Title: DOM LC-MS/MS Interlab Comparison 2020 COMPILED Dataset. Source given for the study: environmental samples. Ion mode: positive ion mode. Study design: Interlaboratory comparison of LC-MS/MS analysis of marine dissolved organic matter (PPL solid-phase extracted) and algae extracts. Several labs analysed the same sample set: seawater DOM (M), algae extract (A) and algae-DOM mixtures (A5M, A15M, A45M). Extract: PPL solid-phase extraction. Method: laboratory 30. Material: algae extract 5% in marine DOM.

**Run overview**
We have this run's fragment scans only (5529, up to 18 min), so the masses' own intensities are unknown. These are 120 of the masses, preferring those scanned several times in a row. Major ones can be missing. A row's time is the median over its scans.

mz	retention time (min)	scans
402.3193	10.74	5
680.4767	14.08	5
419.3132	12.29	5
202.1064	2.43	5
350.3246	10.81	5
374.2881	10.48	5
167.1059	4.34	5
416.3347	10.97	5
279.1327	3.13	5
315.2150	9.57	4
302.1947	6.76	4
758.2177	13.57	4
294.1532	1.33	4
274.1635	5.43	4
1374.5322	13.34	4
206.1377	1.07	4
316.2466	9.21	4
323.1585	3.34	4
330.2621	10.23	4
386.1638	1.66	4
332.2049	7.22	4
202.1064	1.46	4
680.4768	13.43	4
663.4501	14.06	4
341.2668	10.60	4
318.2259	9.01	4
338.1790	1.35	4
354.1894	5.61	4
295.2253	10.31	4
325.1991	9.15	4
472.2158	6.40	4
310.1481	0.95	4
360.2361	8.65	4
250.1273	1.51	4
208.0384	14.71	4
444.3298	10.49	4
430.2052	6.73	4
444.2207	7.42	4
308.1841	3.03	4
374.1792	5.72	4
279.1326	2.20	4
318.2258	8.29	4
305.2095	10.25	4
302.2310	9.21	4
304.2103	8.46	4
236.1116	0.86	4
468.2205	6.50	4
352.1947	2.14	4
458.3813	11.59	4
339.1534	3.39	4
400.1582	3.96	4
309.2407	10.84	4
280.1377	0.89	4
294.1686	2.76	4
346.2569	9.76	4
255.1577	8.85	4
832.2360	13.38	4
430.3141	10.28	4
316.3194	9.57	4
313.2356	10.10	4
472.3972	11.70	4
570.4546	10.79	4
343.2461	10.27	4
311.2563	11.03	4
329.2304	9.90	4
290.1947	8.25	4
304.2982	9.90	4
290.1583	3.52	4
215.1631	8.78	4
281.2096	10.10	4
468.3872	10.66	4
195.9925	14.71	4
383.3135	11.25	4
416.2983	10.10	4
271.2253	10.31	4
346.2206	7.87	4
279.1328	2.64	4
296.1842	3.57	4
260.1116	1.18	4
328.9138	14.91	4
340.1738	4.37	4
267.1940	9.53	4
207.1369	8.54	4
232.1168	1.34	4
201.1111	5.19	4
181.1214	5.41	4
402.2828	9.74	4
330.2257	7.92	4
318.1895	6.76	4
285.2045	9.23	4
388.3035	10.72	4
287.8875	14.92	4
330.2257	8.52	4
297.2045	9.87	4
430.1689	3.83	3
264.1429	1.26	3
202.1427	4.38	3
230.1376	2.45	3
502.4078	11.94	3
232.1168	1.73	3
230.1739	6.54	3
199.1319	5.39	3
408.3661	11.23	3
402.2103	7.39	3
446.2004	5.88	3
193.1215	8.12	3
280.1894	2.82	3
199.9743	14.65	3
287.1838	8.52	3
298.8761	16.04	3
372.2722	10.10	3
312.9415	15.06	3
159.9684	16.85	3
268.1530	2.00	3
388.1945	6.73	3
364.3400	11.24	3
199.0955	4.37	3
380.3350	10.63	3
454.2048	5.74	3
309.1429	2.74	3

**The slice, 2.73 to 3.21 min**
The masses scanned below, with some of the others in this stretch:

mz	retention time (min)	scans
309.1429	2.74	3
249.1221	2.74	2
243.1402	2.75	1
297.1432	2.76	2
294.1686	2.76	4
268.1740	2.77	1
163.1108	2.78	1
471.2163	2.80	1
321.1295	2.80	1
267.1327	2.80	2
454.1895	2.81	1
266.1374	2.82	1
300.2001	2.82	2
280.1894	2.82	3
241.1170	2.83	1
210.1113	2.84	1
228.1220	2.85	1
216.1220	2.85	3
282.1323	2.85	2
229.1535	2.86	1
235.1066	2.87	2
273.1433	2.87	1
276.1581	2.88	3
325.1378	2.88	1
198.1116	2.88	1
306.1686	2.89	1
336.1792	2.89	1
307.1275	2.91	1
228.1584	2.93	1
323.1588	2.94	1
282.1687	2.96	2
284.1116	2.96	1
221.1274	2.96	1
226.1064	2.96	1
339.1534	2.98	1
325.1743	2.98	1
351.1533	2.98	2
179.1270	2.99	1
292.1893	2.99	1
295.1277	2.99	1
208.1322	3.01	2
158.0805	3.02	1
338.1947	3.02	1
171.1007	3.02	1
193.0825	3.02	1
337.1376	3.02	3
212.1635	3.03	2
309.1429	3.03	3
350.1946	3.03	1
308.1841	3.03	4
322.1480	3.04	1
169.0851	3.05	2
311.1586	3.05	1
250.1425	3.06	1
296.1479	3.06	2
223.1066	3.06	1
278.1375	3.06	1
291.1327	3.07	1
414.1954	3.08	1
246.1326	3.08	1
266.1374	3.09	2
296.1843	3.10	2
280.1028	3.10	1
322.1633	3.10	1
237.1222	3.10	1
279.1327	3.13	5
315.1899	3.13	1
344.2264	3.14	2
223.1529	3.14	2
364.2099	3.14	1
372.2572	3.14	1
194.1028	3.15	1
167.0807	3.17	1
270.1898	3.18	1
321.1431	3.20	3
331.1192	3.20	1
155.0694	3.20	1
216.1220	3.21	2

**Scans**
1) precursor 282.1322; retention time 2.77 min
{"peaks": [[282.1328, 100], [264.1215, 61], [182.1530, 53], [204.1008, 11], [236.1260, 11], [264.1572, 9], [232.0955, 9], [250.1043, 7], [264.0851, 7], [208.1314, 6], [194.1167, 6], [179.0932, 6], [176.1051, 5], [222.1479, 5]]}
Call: Likely formula C14H19NO5 ([M+H]+, ion C14H20NO5+). Estimated probability 0.85.
Assigned peaks:
  176.1051 = C11H14NO+ (loss of C3H6O4)
  182.1530 = C11H20NO+ (loss of C3O4)
  194.1167 = C11H16NO2+ (loss of C3H4O3)
  204.1008 = C12H14NO2+ (loss of C2H6O3)
  208.1314 = C12H18NO2+ (loss of C2H2O3)
  232.0955 = C13H14NO3+
  236.1260 = C13H18NO3+ (loss of CH2O2)
  264.1215 = C14H18NO4+ (loss of H2O)
  282.1328 = precursor

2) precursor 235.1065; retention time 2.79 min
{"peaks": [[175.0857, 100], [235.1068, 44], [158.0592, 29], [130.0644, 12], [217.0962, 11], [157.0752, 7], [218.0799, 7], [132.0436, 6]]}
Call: Likely formula C12H14N2O3 ([M+H]+, ion C12H15N2O3+). Estimated probability 0.93.
Chance of each structure for C12H14N2O3 [M+H]+:
  0.15 COC(=O)C(N)CC1C(=O)Nc2ccccc21 (in silico)
  0.05 COC(=O)CC1c2ccccc2NC(=O)C1N
  0.05 COC(=O)C1CC2c3ccccc3NOC2N1
  0.05 COC(=O)C1CC2(O)c3ccccc3NC2N1
  0.70 something else
Assigned peaks:
  130.0644 = C9H8N+ (loss of C3H7NO3)
  132.0436 = C8H6NO+ (loss of C4H9NO2)
  157.0752 = C10H9N2+ (loss of C2H6O3)
  158.0592 = C10H8NO+ (loss of C2H7NO2)
  175.0857 = C10H11N2O+ (loss of C2H4O2)
  217.0962 = C12H13N2O2+ (loss of H2O)
  218.0799 = C12H12NO3+ (loss of NH3)
  235.1068 = precursor

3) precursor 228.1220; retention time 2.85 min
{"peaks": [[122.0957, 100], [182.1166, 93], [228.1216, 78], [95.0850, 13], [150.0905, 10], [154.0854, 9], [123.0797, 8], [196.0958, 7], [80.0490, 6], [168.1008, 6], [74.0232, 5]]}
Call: Likely formula C11H17NO4 ([M+H]+, ion C11H18NO4+). Estimated probability 0.91. Likely class: Carboxylic acids and derivatives.
Chance of each structure for C11H17NO4 [M+H]+:
  0.15 C=C(C)C1CNC(C(=O)O)C1CC(=O)OC (in silico)
  0.85 something else
Assigned peaks:
  74.0232 = C2H4NO2+ (loss of C9H14O2)
  80.0490 = C5H6N+ (loss of C6H12O4)
  95.0850 = C7H11+ (loss of C4H7NO4)
  122.0957 = C8H12N+ (loss of C3H6O4)
  123.0797 = C8H11O+ (loss of C3H7NO3)
  150.0905 = C9H12NO+ (loss of C2H6O3)
  154.0854 = C8H12NO2+ (loss of C3H6O2)
  168.1008 = C9H14NO2+ (loss of C2H4O2)
  182.1166 = C10H16NO2+ (loss of CH2O2)
  196.0958 = C10H14NO3+ (loss of CH4O)
  228.1216 = precursor

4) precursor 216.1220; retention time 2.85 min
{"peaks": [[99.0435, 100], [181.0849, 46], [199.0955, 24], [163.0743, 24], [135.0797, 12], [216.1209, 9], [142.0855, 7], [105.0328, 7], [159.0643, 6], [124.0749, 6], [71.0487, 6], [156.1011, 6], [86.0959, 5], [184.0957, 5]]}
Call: The ion is C10H18NO4+. Estimated probability 1.00.
Assigned peaks:
  71.0487 = C4H7O+ (loss of C6H11NO3)
  99.0435 = C5H7O2+ (loss of C5H11NO2)
  105.0328 = C7H5O+
  135.0797 = C9H11O+
  156.1011 = C8H14NO2+ (loss of C2H4O2)
  159.0643 = C7H11O4+ (loss of C3H7N)
  163.0743 = C10H11O2+ (loss of 2 H2O + NH3)
  181.0849 = C10H13O3+ (loss of H2O + NH3)
  184.0957 = C9H14NO3+ (loss of CH4O)
  199.0955 = C10H15O4+ (loss of NH3)
  216.1209 = precursor

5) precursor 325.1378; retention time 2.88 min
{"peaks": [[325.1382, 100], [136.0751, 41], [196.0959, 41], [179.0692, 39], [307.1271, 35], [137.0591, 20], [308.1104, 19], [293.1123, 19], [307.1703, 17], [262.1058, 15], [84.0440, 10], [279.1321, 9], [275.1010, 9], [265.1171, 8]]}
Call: Likely formula C15H20N2O6 ([M+H]+, ion C15H21N2O6+). Estimated probability 0.95. Likely class: Carboxylic acids and derivatives.
Chance of each structure for C15H20N2O6 [M+H]+:
  0.19 COC(=O)C(Cc1ccc(O)cc1)NC(=O)CCC(N)C(=O)O (in silico)
  0.81 something else
Assigned peaks:
  84.0440 = C4H6NO+
  136.0751 = C8H10NO+ (loss of C7H11NO5)
  137.0591 = C8H9O2+ (loss of C7H12N2O4)
  179.0692 = C10H11O3+ (loss of C5H10N2O3)
  196.0959 = C10H14NO3+ (loss of C5H7NO3)
  262.1058 = C14H16NO4+ (loss of CH5NO2)
  265.1171 = C13H17N2O4+ (loss of C2H4O2)
  275.1010 = C14H15N2O4+
  279.1321 = C14H19N2O4+ (loss of CH2O2)
  293.1123 = C14H17N2O5+ (loss of CH4O)
  307.1271 = C15H19N2O5+ (loss of H2O)
  308.1104 = C15H18NO6+ (loss of NH3)
  325.1382 = precursor

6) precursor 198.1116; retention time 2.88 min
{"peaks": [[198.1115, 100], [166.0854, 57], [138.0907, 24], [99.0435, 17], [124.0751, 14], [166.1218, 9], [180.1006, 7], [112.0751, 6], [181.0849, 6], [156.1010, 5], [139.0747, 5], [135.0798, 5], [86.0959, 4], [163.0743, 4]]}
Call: The ion is C10H16NO3+. Estimated probability 1.00.
Assigned peaks:
  86.0959 = C5H12N+ (loss of C5H4O3)
  99.0435 = C5H7O2+ (loss of C5H9NO)
  112.0751 = C6H10NO+ (loss of C4H6O2)
  124.0751 = C7H10NO+ (loss of C3H6O2)
  135.0798 = C9H11O+ (loss of CH5NO2)
  138.0907 = C8H12NO+ (loss of C2H4O2)
  139.0747 = C8H11O2+ (loss of C2H5NO)
  156.1010 = C8H14NO2+ (loss of C2H2O)
  163.0743 = C10H11O2+ (loss of H2O + NH3)
  166.0854 = C9H12NO2+ (loss of CH4O)
  180.1006 = C10H14NO2+ (loss of H2O)
  181.0849 = C10H13O3+ (loss of NH3)
  198.1115 = precursor

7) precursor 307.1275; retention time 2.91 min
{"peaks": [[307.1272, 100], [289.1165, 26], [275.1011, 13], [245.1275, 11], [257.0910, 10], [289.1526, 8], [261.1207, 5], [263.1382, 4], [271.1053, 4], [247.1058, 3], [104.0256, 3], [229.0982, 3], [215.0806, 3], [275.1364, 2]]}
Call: Elutes with scan 5, and the two masses fit one molecule, C15H20N2O6, as [M+H]+ there and [M+H-H2O]+ here. So this ion is probably C15H19N2O5+.
Assigned peaks:
  104.0256 = C7H4O+•
  215.0806 = C12H11N2O2+ (loss of C3H8O3)
  245.1275 = C14H17N2O2+ (loss of CH2O3)
  247.1058 = C13H15N2O3+ (loss of C2H4O2)
  257.0910 = C14H13N2O3+
  263.1382 = C14H19N2O3+ (loss of CO2)
  271.1053 = C15H15N2O3+ (loss of 2 H2O)
  275.1011 = C14H15N2O4+ (loss of CH4O)
  289.1165 = C15H17N2O4+ (loss of H2O)
  307.1272 = precursor

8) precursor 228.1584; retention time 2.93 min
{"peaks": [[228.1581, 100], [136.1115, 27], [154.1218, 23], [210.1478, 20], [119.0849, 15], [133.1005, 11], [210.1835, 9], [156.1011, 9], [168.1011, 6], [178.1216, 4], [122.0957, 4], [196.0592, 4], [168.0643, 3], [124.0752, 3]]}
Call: Likely formula C12H21NO3 ([M+H]+, ion C12H22NO3+). Estimated probability 0.95.
Assigned peaks:
  119.0849 = C9H11+
  122.0957 = C8H12N+ (loss of C4H10O3)
  124.0752 = C7H10NO+ (loss of C5H12O2)
  133.1005 = C10H13+
  136.1115 = C9H14N+ (loss of C3H8O3)
  154.1218 = C9H16NO+ (loss of C3H6O2)
  156.1011 = C8H14NO2+ (loss of C4H8O)
  168.1011 = C9H14NO2+ (loss of C3H8O)
  178.1216 = C11H16NO+
  210.1478 = C12H20NO2+ (loss of H2O)
  228.1581 = precursor

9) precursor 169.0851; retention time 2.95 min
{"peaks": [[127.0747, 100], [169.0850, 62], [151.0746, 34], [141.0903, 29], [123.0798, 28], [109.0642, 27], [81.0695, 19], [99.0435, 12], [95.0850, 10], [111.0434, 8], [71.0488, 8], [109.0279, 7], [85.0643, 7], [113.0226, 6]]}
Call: The ion is C9H13O3+. Estimated probability 1.00.
Assigned peaks:
  71.0488 = C4H7O+ (loss of C5H6O2)
  81.0695 = C6H9+ (loss of C3H4O3)
  85.0643 = C5H9O+ (loss of C4H4O2)
  95.0850 = C7H11+ (loss of C2H2O3)
  99.0435 = C5H7O2+ (loss of C4H6O)
  109.0279 = C6H5O2+ (loss of C3H8O)
  109.0642 = C7H9O+ (loss of C2H4O2)
  111.0434 = C6H7O2+ (loss of C3H6O)
  113.0226 = C5H5O3+ (loss of C4H8)
  123.0798 = C8H11O+ (loss of CH2O2)
  127.0747 = C7H11O2+ (loss of C2H2O)
  141.0903 = C8H13O2+ (loss of CO)
  151.0746 = C9H11O2+ (loss of H2O)
  169.0850 = precursor

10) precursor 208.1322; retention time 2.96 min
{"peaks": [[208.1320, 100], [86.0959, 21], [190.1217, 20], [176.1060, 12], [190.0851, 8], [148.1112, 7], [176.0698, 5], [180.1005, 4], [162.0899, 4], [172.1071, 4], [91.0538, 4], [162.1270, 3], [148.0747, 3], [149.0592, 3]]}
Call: The ion is C12H18NO2+. Estimated probability 0.98.
Assigned peaks:
  86.0959 = C5H12N+ (loss of C7H6O2)
  91.0538 = C7H7+ (loss of C5H11NO2)
  148.0747 = C9H10NO+ (loss of C3H8O)
  148.1112 = C10H14N+ (loss of C2H4O2)
  149.0592 = C9H9O2+ (loss of C3H9N)
  162.0899 = C10H12NO+ (loss of C2H6O)
  162.1270 = C11H16N+ (loss of CH2O2)
  176.1060 = C11H14NO+ (loss of CH4O)
  180.1005 = C10H14NO2+ (loss of C2H4)
  190.1217 = C12H16NO+ (loss of H2O)
  208.1320 = precursor

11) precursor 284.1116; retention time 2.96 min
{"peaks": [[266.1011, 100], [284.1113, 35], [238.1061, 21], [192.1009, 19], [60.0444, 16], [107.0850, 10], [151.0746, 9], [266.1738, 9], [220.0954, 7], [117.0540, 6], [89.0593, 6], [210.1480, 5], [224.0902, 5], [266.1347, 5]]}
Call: Likely formula C13H17NO6 ([M+H]+, ion C13H18NO6+). Estimated probability 0.87.
Assigned peaks:
  60.0444 = C2H6NO+
  89.0593 = C4H9O2+ (loss of C9H9NO4)
  107.0850 = C8H11+ (loss of C5H7NO6)
  117.0540 = C5H9O3+ (loss of C8H9NO3)
  151.0746 = C9H11O2+ (loss of C4H7NO4)
  192.1009 = C11H14NO2+ (loss of C2H4O4)
  220.0954 = C12H14NO3+ (loss of CH2O2 + H2O)
  224.0902 = C11H14NO4+ (loss of C2H4O2)
  238.1061 = C12H16NO4+ (loss of CH2O2)
  266.1011 = C13H16NO5+ (loss of H2O)
  284.1113 = precursor

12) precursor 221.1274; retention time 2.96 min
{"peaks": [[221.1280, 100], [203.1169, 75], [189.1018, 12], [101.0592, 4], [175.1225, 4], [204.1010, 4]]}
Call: The ion is C12H17N2O2+. Estimated probability 0.99.
Assigned peaks:
  101.0592 = C5H9O2+ (loss of C7H8N2)
  175.1225 = C11H15N2+ (loss of CH2O2)
  189.1018 = C11H13N2O+ (loss of CH4O)
  203.1169 = C12H15N2O+ (loss of H2O)
  204.1010 = C12H14NO2+ (loss of NH3)
  221.1280 = precursor

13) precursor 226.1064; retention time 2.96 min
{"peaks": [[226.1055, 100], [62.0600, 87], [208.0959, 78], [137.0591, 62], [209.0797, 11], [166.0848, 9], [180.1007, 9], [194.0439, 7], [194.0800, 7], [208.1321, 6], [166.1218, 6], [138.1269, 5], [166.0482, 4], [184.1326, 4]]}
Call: Likely formula C11H15NO4 ([M+H]+, ion C11H16NO4+). Estimated probability 0.98.
Assigned peaks:
  62.0600 = C2H8NO+ (loss of C9H8O3)
  137.0591 = C8H9O2+ (loss of C3H7NO2)
  138.1269 = C9H16N+ (loss of C2O4)
  166.0482 = C8H8NO3+ (loss of C3H8O)
  166.0848 = C9H12NO2+ (loss of C2H4O2)
  180.1007 = C10H14NO2+ (loss of CH2O2)
  194.0800 = C10H12NO3+ (loss of CH4O)
  208.0959 = C11H14NO3+ (loss of H2O)
  209.0797 = C11H13O4+ (loss of NH3)
  226.1055 = precursor

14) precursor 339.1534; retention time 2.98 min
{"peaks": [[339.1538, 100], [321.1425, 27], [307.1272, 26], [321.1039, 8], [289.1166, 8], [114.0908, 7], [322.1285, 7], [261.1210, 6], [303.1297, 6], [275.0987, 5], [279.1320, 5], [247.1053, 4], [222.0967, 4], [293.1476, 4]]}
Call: The ion is C16H23N2O6+. Estimated probability 0.99.
Assigned peaks:
  114.0908 = C6H12NO+
  222.0967 = C8H16NO6+ (loss of C8H7N)
  261.1210 = C14H17N2O3+ (loss of C2H6O3)
  279.1320 = C14H19N2O4+ (loss of C2H4O2)
  289.1166 = C15H17N2O4+
  293.1476 = C15H21N2O4+ (loss of CH2O2)
  307.1272 = C15H19N2O5+ (loss of CH4O)
  321.1425 = C16H21N2O5+ (loss of H2O)
  339.1538 = precursor

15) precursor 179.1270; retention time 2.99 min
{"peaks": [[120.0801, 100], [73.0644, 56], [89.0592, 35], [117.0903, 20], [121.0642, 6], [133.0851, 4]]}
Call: Low-mass fragments fit 120.0801 C8H10N+, 117.0903 C6H13O2+, 89.0592 C4H9O2+, 73.0644 C4H9O+.

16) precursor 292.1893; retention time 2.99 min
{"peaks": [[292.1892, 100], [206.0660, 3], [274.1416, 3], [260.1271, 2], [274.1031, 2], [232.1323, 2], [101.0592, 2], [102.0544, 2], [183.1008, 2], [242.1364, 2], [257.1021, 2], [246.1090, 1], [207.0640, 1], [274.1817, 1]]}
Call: Tentative composition C17H26NO3+. This spectrum alone may not be enough to confirm it.

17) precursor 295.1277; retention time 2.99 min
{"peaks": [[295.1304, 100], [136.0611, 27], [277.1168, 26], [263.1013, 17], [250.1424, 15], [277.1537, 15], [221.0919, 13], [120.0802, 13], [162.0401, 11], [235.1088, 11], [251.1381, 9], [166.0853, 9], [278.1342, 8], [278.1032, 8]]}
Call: Mass differences fit H2O to 277.1168, CH4O to 263.1013, CO2 to 251.1381, C5H7NO3 to 166.0853. Low-mass fragments fit 166.0853 C9H12NO2+, 162.0401 C6H4N5O+, 136.0611 C5H6N5+, 120.0802 C8H10N+.

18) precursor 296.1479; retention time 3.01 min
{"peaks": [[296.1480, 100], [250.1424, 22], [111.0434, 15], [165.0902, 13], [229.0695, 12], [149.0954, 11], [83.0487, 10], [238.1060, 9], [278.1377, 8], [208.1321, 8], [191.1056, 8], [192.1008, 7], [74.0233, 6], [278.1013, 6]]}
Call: Likely formula C15H21NO5 ([M+H]+, ion C15H22NO5+). Estimated probability 0.84.
Assigned peaks:
  74.0233 = C2H4NO2+
  83.0487 = C5H7O+
  111.0434 = C6H7O2+ (loss of C9H15NO3)
  149.0954 = C10H13O+ (loss of C5H9NO4)
  165.0902 = C10H13O2+ (loss of C5H9NO3)
  191.1056 = C12H15O2+ (loss of C3H7NO3)
  192.1008 = C11H14NO2+ (loss of C4H8O3)
  208.1321 = C12H18NO2+ (loss of C3H4O3)
  238.1060 = C12H16NO4+ (loss of C3H6O)
  250.1424 = C14H20NO3+ (loss of CH2O2)
  278.1377 = C15H20NO4+ (loss of H2O)
  296.1480 = precursor

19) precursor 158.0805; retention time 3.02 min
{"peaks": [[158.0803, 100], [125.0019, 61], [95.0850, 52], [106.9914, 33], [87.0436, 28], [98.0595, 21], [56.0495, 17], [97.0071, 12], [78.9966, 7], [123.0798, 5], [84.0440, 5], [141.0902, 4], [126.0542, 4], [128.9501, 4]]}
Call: The ion is C7H12NO3+. Possibly formed in the source.

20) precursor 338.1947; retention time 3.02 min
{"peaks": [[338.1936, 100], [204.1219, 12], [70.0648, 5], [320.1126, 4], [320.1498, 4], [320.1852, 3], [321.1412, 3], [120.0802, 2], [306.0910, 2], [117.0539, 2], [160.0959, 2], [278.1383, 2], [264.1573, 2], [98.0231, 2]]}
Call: Tentative composition C18H28NO5+. Another ion of the same compound would help confirm this. Estimated probability 0.73.
Assigned peaks:
  70.0648 = C4H8N+
  98.0231 = C4H4NO2+
  117.0539 = C5H9O3+
  120.0802 = C8H10N+
  160.0959 = C7H14NO3+ (loss of C11H14O2)
  204.1219 = C9H18NO4+ (loss of C9H10O)
  264.1573 = C15H22NO3+ (loss of C3H6O2)
  338.1936 = precursor

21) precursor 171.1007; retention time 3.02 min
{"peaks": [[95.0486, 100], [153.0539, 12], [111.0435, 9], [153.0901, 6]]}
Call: The ion is C9H15O3+. Estimated probability 1.00.
Assigned peaks:
  95.0486 = C6H7O+ (loss of C3H8O2)
  111.0435 = C6H7O2+ (loss of C3H8O)
  153.0901 = C9H13O2+ (loss of H2O)

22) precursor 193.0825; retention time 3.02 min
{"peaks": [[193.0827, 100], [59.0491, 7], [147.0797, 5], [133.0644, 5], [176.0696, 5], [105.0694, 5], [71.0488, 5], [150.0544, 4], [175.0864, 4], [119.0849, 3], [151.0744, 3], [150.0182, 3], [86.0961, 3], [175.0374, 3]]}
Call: Low-mass fragments fit 151.0744 C9H11O2+, 71.0488 C4H7O+, 59.0491 C3H7O+.

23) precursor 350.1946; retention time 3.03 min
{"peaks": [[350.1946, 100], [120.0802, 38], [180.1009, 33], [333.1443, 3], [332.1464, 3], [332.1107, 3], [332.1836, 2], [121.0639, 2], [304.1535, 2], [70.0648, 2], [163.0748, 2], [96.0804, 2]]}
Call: Likely formula C19H27NO5 ([M+H]+, ion C19H28NO5+). Estimated probability 0.78.
Chance of each structure for C19H27NO5 [M+H]+:
  0.07 O=C(O)CCCCCCCCC(=O)NC(Cc1ccccc1)C(=O)O (in silico)
  0.05 COC(=O)C(Cc1ccccc1)NC(=O)CCCCCCCC(=O)O (in silico)
  0.88 something else
Assigned peaks:
  70.0648 = C4H8N+
  96.0804 = C6H10N+
  120.0802 = C8H10N+
  121.0639 = C8H9O+
  163.0748 = C10H11O2+ (loss of C9H17NO3)
  180.1009 = C10H14NO2+ (loss of C9H14O3)
  304.1535 = C17H22NO4+ (loss of C2H6O)
  332.1836 = C19H26NO4+ (loss of H2O)
  350.1946 = precursor

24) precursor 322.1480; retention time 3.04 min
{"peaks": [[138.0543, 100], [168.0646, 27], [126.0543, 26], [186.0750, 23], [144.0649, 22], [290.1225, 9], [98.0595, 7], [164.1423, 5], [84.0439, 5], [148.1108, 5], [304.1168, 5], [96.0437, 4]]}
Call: Likely formula C13H23NO8 ([M+H]+, ion C13H24NO8+). Estimated probability 0.97. Likely class: Organooxygen compounds.
Assigned peaks:
  84.0439 = C4H6NO+
  96.0437 = C5H6NO+
  98.0595 = C5H8NO+
  126.0543 = C6H8NO2+ (loss of C7H16O6)
  138.0543 = C7H8NO2+
  144.0649 = C6H10NO3+ (loss of C7H14O5)
  148.1108 = C10H14N+
  164.1423 = C11H18N+ (loss of C2H6O8)
  168.0646 = C8H10NO3+
  186.0750 = C8H12NO4+ (loss of C5H12O4)
  290.1225 = C12H20NO7+ (loss of CH4O)

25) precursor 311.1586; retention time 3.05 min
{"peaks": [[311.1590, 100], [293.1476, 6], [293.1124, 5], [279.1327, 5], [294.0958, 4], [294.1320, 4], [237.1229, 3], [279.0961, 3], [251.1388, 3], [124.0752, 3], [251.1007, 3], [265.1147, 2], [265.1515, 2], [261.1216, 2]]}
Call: Tentative composition C15H23N2O5+. Estimated probability 0.89.
Assigned peaks:
  124.0752 = C7H10NO+ (loss of C8H13NO4)
  237.1229 = C12H17N2O3+ (loss of C3H6O2)
  251.1007 = C12H15N2O4+ (loss of C3H8O)
  261.1216 = C14H17N2O3+
  279.1327 = C14H19N2O4+ (loss of CH4O)
  293.1476 = C15H21N2O4+ (loss of H2O)
  294.1320 = C15H20NO5+ (loss of NH3)
  311.1590 = precursor

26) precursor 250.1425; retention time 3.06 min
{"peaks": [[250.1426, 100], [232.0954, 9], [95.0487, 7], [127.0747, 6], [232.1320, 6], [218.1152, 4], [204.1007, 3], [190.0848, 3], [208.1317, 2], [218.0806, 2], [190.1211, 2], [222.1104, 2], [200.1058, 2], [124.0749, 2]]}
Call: The ion is C14H20NO3+. Estimated probability 0.99.
Assigned peaks:
  95.0487 = C6H7O+ (loss of C8H13NO2)
  124.0749 = C7H10NO+ (loss of C7H10O2)
  127.0747 = C7H11O2+ (loss of C7H9NO)
  190.0848 = C11H12NO2+ (loss of C3H8O)
  190.1211 = C12H16NO+ (loss of C2H4O2)
  200.1058 = C13H14NO+
  204.1007 = C12H14NO2+ (loss of C2H6O)
  208.1317 = C12H18NO2+ (loss of C2H2O)
  222.1104 = C12H16NO3+ (loss of C2H4)
  232.1320 = C14H18NO2+ (loss of H2O)
  250.1426 = precursor

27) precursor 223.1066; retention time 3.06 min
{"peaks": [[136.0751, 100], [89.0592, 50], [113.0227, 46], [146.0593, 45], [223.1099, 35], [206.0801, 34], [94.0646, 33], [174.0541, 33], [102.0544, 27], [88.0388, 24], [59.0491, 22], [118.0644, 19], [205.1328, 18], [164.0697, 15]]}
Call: Likely formula C11H14N2O3 ([M+H]+, ion C11H15N2O3+). Estimated probability 0.95. Likely class: Organooxygen compounds.
Chance of each structure for C11H14N2O3 [M+H]+:
  0.22 methyl 2-amino-4-(2-aminophenyl)-4-oxobutanoate, COC(=O)C(N)CC(=O)c1ccccc1N (in silico)
  0.78 something else
Assigned peaks:
  59.0491 = C3H7O+ (loss of C8H8N2O2)
  88.0388 = C3H6NO2+ (loss of C8H9NO)
  94.0646 = C6H8N+ (loss of C5H7NO3)
  102.0544 = C4H8NO2+ (loss of C7H7NO)
  113.0227 = C5H5O3+ (loss of C6H10N2)
  118.0644 = C8H8N+ (loss of C3H7NO3)
  136.0751 = C8H10NO+ (loss of C3H5NO2)
  146.0593 = C9H8NO+ (loss of C2H7NO2)
  164.0697 = C9H10NO2+ (loss of C2H5NO)
  174.0541 = C10H8NO2+
  206.0801 = C11H12NO3+ (loss of NH3)

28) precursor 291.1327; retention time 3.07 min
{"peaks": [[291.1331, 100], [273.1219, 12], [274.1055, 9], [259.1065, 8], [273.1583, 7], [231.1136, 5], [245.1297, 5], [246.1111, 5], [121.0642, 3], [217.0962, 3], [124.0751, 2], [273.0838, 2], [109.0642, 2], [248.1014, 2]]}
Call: The ion is C15H19N2O4+. Estimated probability 0.99.
Assigned peaks:
  109.0642 = C7H9O+ (loss of C8H10N2O3)
  121.0642 = C8H9O+ (loss of C7H10N2O3)
  124.0751 = C7H10NO+ (loss of C8H9NO3)
  217.0962 = C12H13N2O2+ (loss of C3H6O2)
  246.1111 = C14H16NO3+ (loss of CH3NO)
  259.1065 = C14H15N2O3+ (loss of CH4O)
  273.1219 = C15H17N2O3+ (loss of H2O)
  274.1055 = C15H16NO4+ (loss of NH3)
  291.1331 = precursor

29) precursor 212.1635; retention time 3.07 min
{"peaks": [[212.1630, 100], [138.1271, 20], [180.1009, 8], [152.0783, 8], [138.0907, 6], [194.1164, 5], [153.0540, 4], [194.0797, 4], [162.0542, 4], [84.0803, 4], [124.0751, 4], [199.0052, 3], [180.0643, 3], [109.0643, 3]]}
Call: Likely formula C12H21NO2 ([M+H]+, ion C12H22NO2+).

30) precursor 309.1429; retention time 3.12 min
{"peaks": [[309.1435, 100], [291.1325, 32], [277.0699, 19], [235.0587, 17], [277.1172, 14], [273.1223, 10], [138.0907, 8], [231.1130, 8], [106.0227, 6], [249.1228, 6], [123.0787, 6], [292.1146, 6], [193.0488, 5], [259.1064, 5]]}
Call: The ion is C15H21N2O5+. This scan alone may not settle the call. Estimated probability 0.97.
Assigned peaks:
  138.0907 = C8H12NO+ (loss of C7H9NO4)
  193.0488 = C10H9O4+ (loss of C5H12N2O)
  235.0587 = C12H11O5+ (loss of C3H10N2)
  249.1228 = C13H17N2O3+ (loss of C2H4O2)
  259.1064 = C14H15N2O3+
  273.1223 = C15H17N2O3+ (loss of 2 H2O)
  277.1172 = C14H17N2O4+ (loss of CH4O)
  291.1325 = C15H19N2O4+ (loss of H2O)
  309.1435 = precursor

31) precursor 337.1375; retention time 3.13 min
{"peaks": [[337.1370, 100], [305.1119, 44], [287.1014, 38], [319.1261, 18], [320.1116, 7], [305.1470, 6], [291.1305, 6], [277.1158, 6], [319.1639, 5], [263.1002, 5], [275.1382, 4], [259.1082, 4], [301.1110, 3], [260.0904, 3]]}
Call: The ion is C16H21N2O6+. Estimated probability 0.95.
Assigned peaks:
  260.0904 = C14H14NO4+ (loss of C2H7NO2)
  275.1382 = C15H19N2O3+ (loss of CH2O3)
  287.1014 = C15H15N2O4+
  305.1119 = C15H17N2O5+ (loss of CH4O)
  320.1116 = C16H18NO6+ (loss of NH3)
  337.1370 = precursor

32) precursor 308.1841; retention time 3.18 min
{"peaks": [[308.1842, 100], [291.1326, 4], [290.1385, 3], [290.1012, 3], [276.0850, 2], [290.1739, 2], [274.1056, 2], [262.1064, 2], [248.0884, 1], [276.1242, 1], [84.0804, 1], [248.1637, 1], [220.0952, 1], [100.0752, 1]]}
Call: Tentative composition C17H26NO4+.

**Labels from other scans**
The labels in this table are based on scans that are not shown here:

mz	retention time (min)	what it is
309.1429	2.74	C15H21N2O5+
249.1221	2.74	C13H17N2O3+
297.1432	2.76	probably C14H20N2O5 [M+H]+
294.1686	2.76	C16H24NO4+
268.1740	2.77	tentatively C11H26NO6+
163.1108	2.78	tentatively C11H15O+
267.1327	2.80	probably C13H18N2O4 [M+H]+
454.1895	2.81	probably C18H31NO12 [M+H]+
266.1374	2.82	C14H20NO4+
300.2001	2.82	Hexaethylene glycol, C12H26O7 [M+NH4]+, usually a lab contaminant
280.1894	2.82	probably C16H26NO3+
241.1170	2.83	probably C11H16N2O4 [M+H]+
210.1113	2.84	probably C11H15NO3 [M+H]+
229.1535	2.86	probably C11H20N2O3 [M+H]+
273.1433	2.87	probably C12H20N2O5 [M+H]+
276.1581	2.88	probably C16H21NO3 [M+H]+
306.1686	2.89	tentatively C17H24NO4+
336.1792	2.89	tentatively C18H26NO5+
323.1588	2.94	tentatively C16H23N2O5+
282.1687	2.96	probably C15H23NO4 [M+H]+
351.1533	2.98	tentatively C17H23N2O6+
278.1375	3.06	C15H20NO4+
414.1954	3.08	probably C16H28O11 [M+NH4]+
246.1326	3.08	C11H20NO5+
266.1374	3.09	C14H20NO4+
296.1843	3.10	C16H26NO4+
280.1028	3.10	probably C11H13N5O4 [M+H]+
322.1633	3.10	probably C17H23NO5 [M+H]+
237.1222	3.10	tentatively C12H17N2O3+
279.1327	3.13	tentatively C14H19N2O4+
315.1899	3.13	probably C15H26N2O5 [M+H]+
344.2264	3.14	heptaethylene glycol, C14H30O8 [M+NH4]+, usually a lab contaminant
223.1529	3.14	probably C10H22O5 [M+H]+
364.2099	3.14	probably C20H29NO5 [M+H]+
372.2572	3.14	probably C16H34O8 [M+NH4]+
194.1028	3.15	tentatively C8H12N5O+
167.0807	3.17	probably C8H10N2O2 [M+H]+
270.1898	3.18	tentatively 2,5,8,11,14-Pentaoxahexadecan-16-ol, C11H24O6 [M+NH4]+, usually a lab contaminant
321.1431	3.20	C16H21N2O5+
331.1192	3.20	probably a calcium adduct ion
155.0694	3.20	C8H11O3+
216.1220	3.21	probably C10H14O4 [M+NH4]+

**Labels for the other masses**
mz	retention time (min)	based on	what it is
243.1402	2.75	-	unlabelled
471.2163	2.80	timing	probably [M+NH4]+ of the molecule that gives 454.1895 (C18H31NO12)
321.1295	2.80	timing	probably [M+K]+ of the molecule that gives 300.2001 (Hexaethylene glycol), usually a lab contaminant
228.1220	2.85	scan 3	probably C11H17NO4 [M+H]+
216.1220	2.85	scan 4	C10H18NO4+
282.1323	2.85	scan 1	probably C14H19NO5 [M+H]+
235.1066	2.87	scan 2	probably C12H14N2O3 [M+H]+
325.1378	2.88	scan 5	probably C15H20N2O6 [M+H]+
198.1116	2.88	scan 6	C10H16NO3+
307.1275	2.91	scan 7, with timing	probably [M+H-H2O]+ of the molecule that gives 325.1378 (C15H20N2O6)
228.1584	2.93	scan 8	probably C12H21NO3 [M+H]+
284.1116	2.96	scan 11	probably C13H17NO6 [M+H]+
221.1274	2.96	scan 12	C12H17N2O2+
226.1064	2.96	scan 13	probably C11H15NO4 [M+H]+
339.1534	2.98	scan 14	C16H23N2O6+
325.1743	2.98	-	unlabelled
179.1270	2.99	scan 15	unlabelled
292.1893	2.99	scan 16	tentatively C17H26NO3+
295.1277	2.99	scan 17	unlabelled
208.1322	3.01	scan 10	C12H18NO2+
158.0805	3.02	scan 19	probably C7H12NO3+
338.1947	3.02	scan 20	tentatively C18H28NO5+
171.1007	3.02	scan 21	C9H15O3+
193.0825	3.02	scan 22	unlabelled
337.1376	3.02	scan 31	C16H21N2O6+
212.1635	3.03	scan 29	probably C12H21NO2 [M+H]+
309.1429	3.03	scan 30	probably C15H21N2O5+
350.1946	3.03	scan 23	probably C19H27NO5 [M+H]+
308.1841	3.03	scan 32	tentatively C17H26NO4+
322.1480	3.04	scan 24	probably C13H23NO8 [M+H]+
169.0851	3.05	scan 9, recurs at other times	C9H13O3+ (perhaps background, or a peak's tail)
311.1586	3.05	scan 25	tentatively C15H23N2O5+
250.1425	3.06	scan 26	C14H20NO3+
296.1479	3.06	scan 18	probably C15H21NO5 [M+H]+
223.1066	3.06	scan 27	probably C11H14N2O3 [M+H]+
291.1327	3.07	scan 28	C15H19N2O4+

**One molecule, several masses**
- At 2.81 min, 2 masses probably come from one molecule, C18H31NO12: 454.1895 [M+H]+ and 471.2163 [M+NH4]+.
- At 2.82 min, 2 masses probably come from one molecule, Hexaethylene glycol (C12H26O7), usually a lab contaminant: 300.2001 [M+NH4]+ and 321.1295 [M+K]+.
- At 2.88 min, 2 masses probably come from one molecule, C15H20N2O6: 325.1378 [M+H]+ and 307.1275 [M+H-H2O]+.